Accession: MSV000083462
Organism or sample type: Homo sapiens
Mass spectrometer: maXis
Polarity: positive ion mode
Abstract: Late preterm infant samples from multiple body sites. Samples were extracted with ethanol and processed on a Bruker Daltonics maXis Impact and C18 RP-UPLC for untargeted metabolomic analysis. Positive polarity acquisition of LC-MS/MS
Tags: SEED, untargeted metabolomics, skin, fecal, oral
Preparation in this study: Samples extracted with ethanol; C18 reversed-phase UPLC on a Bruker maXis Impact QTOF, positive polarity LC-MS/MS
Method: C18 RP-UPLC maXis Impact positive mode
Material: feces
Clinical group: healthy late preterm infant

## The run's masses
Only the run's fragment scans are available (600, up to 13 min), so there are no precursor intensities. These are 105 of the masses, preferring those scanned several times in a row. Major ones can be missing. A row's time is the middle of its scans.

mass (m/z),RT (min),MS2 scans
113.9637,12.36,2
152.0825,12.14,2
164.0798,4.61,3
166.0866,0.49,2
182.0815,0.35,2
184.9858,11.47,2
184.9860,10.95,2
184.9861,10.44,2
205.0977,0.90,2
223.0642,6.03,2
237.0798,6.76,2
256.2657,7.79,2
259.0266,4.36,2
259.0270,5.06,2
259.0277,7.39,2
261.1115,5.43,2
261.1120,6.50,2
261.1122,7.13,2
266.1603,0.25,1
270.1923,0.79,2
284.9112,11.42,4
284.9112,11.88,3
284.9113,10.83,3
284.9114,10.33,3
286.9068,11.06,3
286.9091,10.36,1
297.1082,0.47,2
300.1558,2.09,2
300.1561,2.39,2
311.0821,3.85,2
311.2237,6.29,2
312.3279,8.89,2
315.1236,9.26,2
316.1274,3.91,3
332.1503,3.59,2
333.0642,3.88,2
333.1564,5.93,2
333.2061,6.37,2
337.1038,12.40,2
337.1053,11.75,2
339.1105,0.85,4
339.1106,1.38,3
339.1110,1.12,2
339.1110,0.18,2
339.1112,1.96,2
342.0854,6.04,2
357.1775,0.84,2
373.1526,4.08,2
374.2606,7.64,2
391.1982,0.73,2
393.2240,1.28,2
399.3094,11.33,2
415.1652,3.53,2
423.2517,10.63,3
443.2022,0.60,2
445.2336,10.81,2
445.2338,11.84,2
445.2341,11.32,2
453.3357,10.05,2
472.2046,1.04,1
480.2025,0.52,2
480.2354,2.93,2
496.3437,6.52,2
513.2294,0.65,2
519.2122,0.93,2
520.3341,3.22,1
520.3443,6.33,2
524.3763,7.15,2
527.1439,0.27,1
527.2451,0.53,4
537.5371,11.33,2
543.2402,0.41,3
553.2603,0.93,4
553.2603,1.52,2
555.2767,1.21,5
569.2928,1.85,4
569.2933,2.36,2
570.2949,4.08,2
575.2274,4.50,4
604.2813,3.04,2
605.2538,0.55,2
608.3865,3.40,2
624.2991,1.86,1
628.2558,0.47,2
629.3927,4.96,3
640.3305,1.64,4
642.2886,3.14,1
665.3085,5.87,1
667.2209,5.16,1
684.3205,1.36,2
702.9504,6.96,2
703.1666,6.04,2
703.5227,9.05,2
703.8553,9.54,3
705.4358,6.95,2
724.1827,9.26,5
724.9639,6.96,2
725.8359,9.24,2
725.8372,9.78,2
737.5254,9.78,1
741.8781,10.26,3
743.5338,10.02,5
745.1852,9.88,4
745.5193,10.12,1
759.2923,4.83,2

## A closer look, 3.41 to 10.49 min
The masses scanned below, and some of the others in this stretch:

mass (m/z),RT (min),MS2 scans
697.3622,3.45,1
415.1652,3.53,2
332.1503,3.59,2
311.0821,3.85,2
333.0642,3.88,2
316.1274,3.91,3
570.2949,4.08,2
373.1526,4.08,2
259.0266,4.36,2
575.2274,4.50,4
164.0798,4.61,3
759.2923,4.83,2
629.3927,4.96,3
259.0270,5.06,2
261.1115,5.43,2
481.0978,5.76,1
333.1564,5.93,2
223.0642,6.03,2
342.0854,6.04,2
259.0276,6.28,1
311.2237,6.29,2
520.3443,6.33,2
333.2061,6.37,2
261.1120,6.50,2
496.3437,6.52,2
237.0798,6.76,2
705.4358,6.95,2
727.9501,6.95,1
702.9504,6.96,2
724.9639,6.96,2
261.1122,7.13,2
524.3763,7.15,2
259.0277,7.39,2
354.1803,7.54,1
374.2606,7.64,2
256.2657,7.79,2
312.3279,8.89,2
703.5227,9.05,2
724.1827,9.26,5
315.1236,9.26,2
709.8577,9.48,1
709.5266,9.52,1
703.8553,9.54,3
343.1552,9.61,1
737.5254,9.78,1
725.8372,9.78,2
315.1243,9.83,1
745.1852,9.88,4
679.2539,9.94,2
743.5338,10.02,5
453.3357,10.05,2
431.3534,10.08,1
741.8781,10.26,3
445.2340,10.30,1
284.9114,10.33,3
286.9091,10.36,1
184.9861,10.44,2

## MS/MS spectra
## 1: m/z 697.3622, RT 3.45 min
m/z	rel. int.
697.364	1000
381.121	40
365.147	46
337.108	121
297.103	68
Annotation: Ion C30H58NaO16+, likely [M+Na]+ of C30H58O16; structure open. This ion alone may not settle the call.

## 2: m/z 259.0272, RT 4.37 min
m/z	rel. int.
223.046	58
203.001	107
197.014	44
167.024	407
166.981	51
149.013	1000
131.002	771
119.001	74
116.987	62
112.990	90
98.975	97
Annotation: Reads as metal adduct ion.

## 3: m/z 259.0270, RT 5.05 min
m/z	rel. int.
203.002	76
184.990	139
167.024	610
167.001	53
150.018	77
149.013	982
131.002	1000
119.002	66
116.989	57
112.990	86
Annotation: Reads as metal adduct ion.

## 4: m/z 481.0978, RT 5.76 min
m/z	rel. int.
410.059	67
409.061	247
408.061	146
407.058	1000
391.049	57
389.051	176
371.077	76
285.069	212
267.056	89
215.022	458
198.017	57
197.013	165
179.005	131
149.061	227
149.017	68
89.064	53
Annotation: Tentative formulas, best first: C15H22N4O12P+ 0.12.

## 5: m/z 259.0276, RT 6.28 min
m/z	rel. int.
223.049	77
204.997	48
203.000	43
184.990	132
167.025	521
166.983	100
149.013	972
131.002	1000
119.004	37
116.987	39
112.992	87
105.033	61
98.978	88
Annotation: Reads as metal adduct ion.

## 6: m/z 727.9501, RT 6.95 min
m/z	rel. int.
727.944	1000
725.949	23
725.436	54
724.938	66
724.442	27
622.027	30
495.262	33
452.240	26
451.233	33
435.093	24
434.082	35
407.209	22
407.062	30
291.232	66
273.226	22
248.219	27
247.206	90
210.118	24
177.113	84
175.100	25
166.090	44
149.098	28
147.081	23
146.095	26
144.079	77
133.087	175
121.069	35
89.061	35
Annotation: Fragments with one fitting formula: 89.061 C4H9O2+.

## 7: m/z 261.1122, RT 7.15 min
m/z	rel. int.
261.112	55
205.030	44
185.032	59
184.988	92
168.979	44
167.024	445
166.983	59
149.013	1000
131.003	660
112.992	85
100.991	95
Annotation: Likely calcium adduct ion: CaC7H22N2O4Na+.

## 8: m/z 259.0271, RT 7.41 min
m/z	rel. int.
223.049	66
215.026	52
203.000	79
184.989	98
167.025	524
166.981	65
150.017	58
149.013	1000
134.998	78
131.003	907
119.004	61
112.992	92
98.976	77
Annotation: Reads as metal adduct ion.

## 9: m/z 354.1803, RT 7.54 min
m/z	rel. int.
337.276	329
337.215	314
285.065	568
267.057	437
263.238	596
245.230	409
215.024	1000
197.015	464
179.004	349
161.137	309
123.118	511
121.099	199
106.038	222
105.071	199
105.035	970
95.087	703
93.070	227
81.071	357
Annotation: Fragments with one fitting formula: 123.118 C9H15+, 95.087 C7H11+, 81.071 C6H9+.

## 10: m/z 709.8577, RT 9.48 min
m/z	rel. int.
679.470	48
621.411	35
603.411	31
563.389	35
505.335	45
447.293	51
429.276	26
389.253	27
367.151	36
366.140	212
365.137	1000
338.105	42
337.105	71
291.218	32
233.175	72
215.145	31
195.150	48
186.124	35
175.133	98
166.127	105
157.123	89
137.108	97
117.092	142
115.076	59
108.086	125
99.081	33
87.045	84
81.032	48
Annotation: Fragments with one fitting formula: 137.108 C8H13N2+, 87.045 C4H7O2+.

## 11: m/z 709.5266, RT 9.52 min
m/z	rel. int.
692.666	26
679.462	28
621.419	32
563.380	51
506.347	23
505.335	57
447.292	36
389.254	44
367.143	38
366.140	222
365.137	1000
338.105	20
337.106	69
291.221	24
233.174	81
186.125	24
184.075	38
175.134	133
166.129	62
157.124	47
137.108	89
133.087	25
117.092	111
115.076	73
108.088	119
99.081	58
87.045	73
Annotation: Fragments with one fitting formula: 137.108 C8H13N2+, 87.045 C4H7O2+.

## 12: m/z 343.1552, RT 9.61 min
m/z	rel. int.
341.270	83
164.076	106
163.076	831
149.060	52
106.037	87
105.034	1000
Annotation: Tentatively Di(propylene glycol) dibenzoate, CC(COCC(C)OC(=O)c1ccccc1)OC(=O)c1ccccc1 (C20H22O5, [M+H]+). Likely class: Benzene and substituted derivatives.
Candidates for C20H22O5 [M+H]+, with the chance of each:
Di(propylene glycol) dibenzoate, CC(COCC(C)OC(=O)c1ccccc1)OC(=O)c1ccccc1, p=0.60
2-(2-benzoyloxypropoxy)propyl benzoate, CC(COC(=O)c1ccccc1)OCC(C)OC(=O)c1ccccc1, p=0.11
3-(3-benzoyloxypropoxy)propyl benzoate, O=C(OCCCOCCCOC(=O)c1ccccc1)c1ccccc1, p=0.10
2-(1-benzoyloxypropan-2-yloxy)propyl benzoate, CC(COC(=O)c1ccccc1)OC(C)COC(=O)c1ccccc1, p=0.09
not listed, p=0.10
Annotated peaks:
105.034 C7H5O+
149.060 C9H9O2+
163.076 C10H11O2+

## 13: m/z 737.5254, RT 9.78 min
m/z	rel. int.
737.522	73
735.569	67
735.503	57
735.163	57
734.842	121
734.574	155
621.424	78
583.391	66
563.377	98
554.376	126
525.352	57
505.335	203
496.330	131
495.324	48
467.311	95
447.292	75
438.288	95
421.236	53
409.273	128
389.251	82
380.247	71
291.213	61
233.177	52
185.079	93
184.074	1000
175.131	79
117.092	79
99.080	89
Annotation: Likely the lipid SM 36:6;O3 (C41H73N2O7P, [M+H]+).
Annotated peaks:
99.080 C6H11O+
117.092 C6H13O2+
447.292 C23H44O6P+
505.335 C26H50O7P+
583.391 C31H56N2O6P+
737.522 C41H74N2O7P+ (precursor)

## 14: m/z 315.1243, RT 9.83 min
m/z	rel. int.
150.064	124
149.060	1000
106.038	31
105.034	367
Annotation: Likely Diethylene glycol dibenzoate, O=C(OCCOCCOC(=O)c1ccccc1)c1ccccc1 or a close isomer (C18H18O5, [M+H]+).
Candidates for C18H18O5 [M+H]+, with the chance of each:
Diethylene glycol dibenzoate, O=C(OCCOCCOC(=O)c1ccccc1)c1ccccc1, p=0.45
not listed, p=0.55
Annotated peaks:
105.034 C7H5O+
149.060 C9H9O2+

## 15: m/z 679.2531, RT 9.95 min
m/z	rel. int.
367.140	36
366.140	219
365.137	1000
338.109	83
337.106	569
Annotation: Tentative formulas, best first: C40H39O10+ 0.13.

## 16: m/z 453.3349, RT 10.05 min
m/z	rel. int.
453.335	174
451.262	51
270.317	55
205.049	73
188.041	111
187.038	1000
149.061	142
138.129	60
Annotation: Best ion formula, uncertain: C28H46NaO3+.
Candidates for C28H46O3 [M+Na]+, with the chance of each:
Cc1c(O)cc2c(c1C=O)OC(C)(CCCC(C)CCCC(C)CCCC(C)C)CC2, p=0.11
Cc1cc(O)c(C=O)c2c1OC(C)(CCCC(C)CCCC(C)CCCC(C)C)CC2, p=0.10
CC(=O)c1c(O)ccc2c1OC(C)(CCCC(C)CCCC(C)CCCC(C)C)CC2, p=0.06
CC(=O)c1cc2c(cc1O)OC(C)(CCCC(C)CCCC(C)CCCC(C)C)CC2, p=0.04
not listed, p=0.69
Annotated peaks:
149.061 C9H9O2+
453.335 C28H46NaO3+ (precursor)

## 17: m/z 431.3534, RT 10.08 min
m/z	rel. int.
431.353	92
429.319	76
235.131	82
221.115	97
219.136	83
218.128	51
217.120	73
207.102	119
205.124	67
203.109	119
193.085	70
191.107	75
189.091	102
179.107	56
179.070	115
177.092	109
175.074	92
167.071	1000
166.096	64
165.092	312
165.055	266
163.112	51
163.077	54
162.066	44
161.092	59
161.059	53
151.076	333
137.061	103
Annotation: Best ion formula, uncertain: C28H47O3+. A better scan would help confirm this.
Candidates for C28H46O3 [M+H]+, with the chance of each:
CC1=C(C)C2=C(CCC(C)(CCCC(C)CCCC(C)CCCC(C)C)O2)C(=O)C1=O, p=0.07
CC(=CCC1=C(O)C(C)=C(C)C(=O)C1=O)CCCC(C)CCCC(C)CCCC(C)C, p=0.04
Cc1c(O)cc2c(c1C)OC(C)(CCCC(C)CCCC(C)CCCC(C)C)CC2=O, p=0.03
not listed, p=0.86
Annotated peaks:
137.061 C8H9O2+
151.076 C9H11O2+
161.059 C10H9O2+
163.077 C10H11O2+
163.112 C11H15O+
165.055 C9H9O3+
165.092 C10H13O2+
167.071 C9H11O3+
175.074 C11H11O2+
177.092 C11H13O2+
179.070 C10H11O3+
179.107 C11H15O2+
189.091 C12H13O2+
191.107 C12H15O2+
193.085 C11H13O3+
203.109 C13H15O2+
205.124 C13H17O2+
207.102 C12H15O3+
219.136 C14H19O2+
235.131 C14H19O3+
431.353 C28H47O3+ (precursor)

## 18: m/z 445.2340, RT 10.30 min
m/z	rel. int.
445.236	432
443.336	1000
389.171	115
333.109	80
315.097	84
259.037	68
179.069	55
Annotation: Best ion formula, uncertain: C20H39NaO7P+. Much of the strong signal is not assigned to this ion.

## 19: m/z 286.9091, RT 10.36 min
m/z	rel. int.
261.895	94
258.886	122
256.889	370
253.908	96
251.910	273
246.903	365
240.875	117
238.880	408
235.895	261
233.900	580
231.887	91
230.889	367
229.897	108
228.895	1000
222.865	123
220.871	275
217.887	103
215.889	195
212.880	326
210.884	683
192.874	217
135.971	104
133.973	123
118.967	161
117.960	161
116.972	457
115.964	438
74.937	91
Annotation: Reads as inorganic or metal-containing ion.

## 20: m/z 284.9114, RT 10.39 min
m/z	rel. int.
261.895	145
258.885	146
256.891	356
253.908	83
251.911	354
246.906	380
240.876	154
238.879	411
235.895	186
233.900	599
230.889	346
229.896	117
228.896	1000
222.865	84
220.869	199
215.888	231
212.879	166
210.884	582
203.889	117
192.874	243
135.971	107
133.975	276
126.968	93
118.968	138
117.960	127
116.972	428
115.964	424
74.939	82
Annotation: Reads as inorganic or metal-containing ion.

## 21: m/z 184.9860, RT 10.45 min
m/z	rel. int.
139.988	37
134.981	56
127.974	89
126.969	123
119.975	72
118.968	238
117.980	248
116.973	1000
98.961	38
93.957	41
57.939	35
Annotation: Reads as inorganic or metal-containing ion.

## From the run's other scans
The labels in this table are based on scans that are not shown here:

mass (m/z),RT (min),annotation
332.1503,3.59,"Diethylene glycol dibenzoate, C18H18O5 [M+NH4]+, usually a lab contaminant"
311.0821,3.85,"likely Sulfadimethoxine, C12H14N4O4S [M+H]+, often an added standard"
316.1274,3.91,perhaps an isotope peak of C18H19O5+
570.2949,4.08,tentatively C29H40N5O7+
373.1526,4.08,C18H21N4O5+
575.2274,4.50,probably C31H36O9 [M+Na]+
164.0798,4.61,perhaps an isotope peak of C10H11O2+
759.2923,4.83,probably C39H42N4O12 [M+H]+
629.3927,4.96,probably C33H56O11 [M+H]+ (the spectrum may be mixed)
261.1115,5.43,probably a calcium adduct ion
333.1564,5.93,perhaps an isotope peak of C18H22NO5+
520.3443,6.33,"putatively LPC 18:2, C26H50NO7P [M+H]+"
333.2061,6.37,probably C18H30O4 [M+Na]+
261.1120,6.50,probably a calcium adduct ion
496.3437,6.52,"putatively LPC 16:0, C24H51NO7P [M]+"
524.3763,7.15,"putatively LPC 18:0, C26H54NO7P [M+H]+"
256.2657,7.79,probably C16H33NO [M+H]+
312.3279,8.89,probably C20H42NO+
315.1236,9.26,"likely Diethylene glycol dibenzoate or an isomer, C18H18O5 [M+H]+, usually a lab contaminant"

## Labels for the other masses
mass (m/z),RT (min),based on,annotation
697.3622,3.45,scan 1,probably C30H58O16 [M+Na]+
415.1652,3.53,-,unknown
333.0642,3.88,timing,"probably [M+Na]+ of the molecule that gives 311.0821 (likely Sulfadimethoxine), often an added standard"
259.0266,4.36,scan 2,probably a metal adduct ion
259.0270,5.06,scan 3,probably a metal adduct ion
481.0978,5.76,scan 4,unknown
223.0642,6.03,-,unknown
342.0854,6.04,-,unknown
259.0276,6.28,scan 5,probably a metal adduct ion
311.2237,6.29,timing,probably [M+H]+ of the molecule that gives 333.2061 (C18H30O4)
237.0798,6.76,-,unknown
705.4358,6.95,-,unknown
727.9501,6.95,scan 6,unknown
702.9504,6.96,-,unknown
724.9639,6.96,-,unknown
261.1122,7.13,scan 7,probably a calcium adduct ion
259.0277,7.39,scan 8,probably a metal adduct ion
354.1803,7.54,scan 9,unknown
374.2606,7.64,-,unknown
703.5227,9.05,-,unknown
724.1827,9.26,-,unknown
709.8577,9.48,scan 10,unknown
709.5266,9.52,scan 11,unknown
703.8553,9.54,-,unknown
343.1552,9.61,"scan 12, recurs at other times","tentatively Di(propylene glycol) dibenzoate, C20H22O5 [M+H]+, usually a lab contaminant (perhaps background, or a peak's tail)"
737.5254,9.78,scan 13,"likely SM 36:6;O3, C41H73N2O7P [M+H]+"
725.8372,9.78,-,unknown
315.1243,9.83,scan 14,"likely Diethylene glycol dibenzoate or an isomer, C18H18O5 [M+H]+, usually a lab contaminant"
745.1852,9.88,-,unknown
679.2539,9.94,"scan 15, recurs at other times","unknown (perhaps background, or a peak's tail)"
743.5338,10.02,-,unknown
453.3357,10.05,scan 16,tentatively C28H46NaO3+
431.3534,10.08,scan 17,tentatively C28H47O3+
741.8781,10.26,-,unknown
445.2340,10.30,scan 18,tentatively C20H39NaO7P+ (the spectrum may be mixed)
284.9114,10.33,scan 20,probably an inorganic or metal-containing ion
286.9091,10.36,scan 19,probably an inorganic or metal-containing ion
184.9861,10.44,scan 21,probably an inorganic or metal-containing ion

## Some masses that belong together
- At 3.85 min, 2 masses probably come from one molecule, likely Sulfadimethoxine (C12H14N4O4S), often an added standard: 311.0821 [M+H]+ and 333.0642 [M+Na]+.
- At 6.37 min, 2 masses probably come from one molecule, C18H30O4: 333.2061 [M+Na]+ and 311.2237 [M+H]+.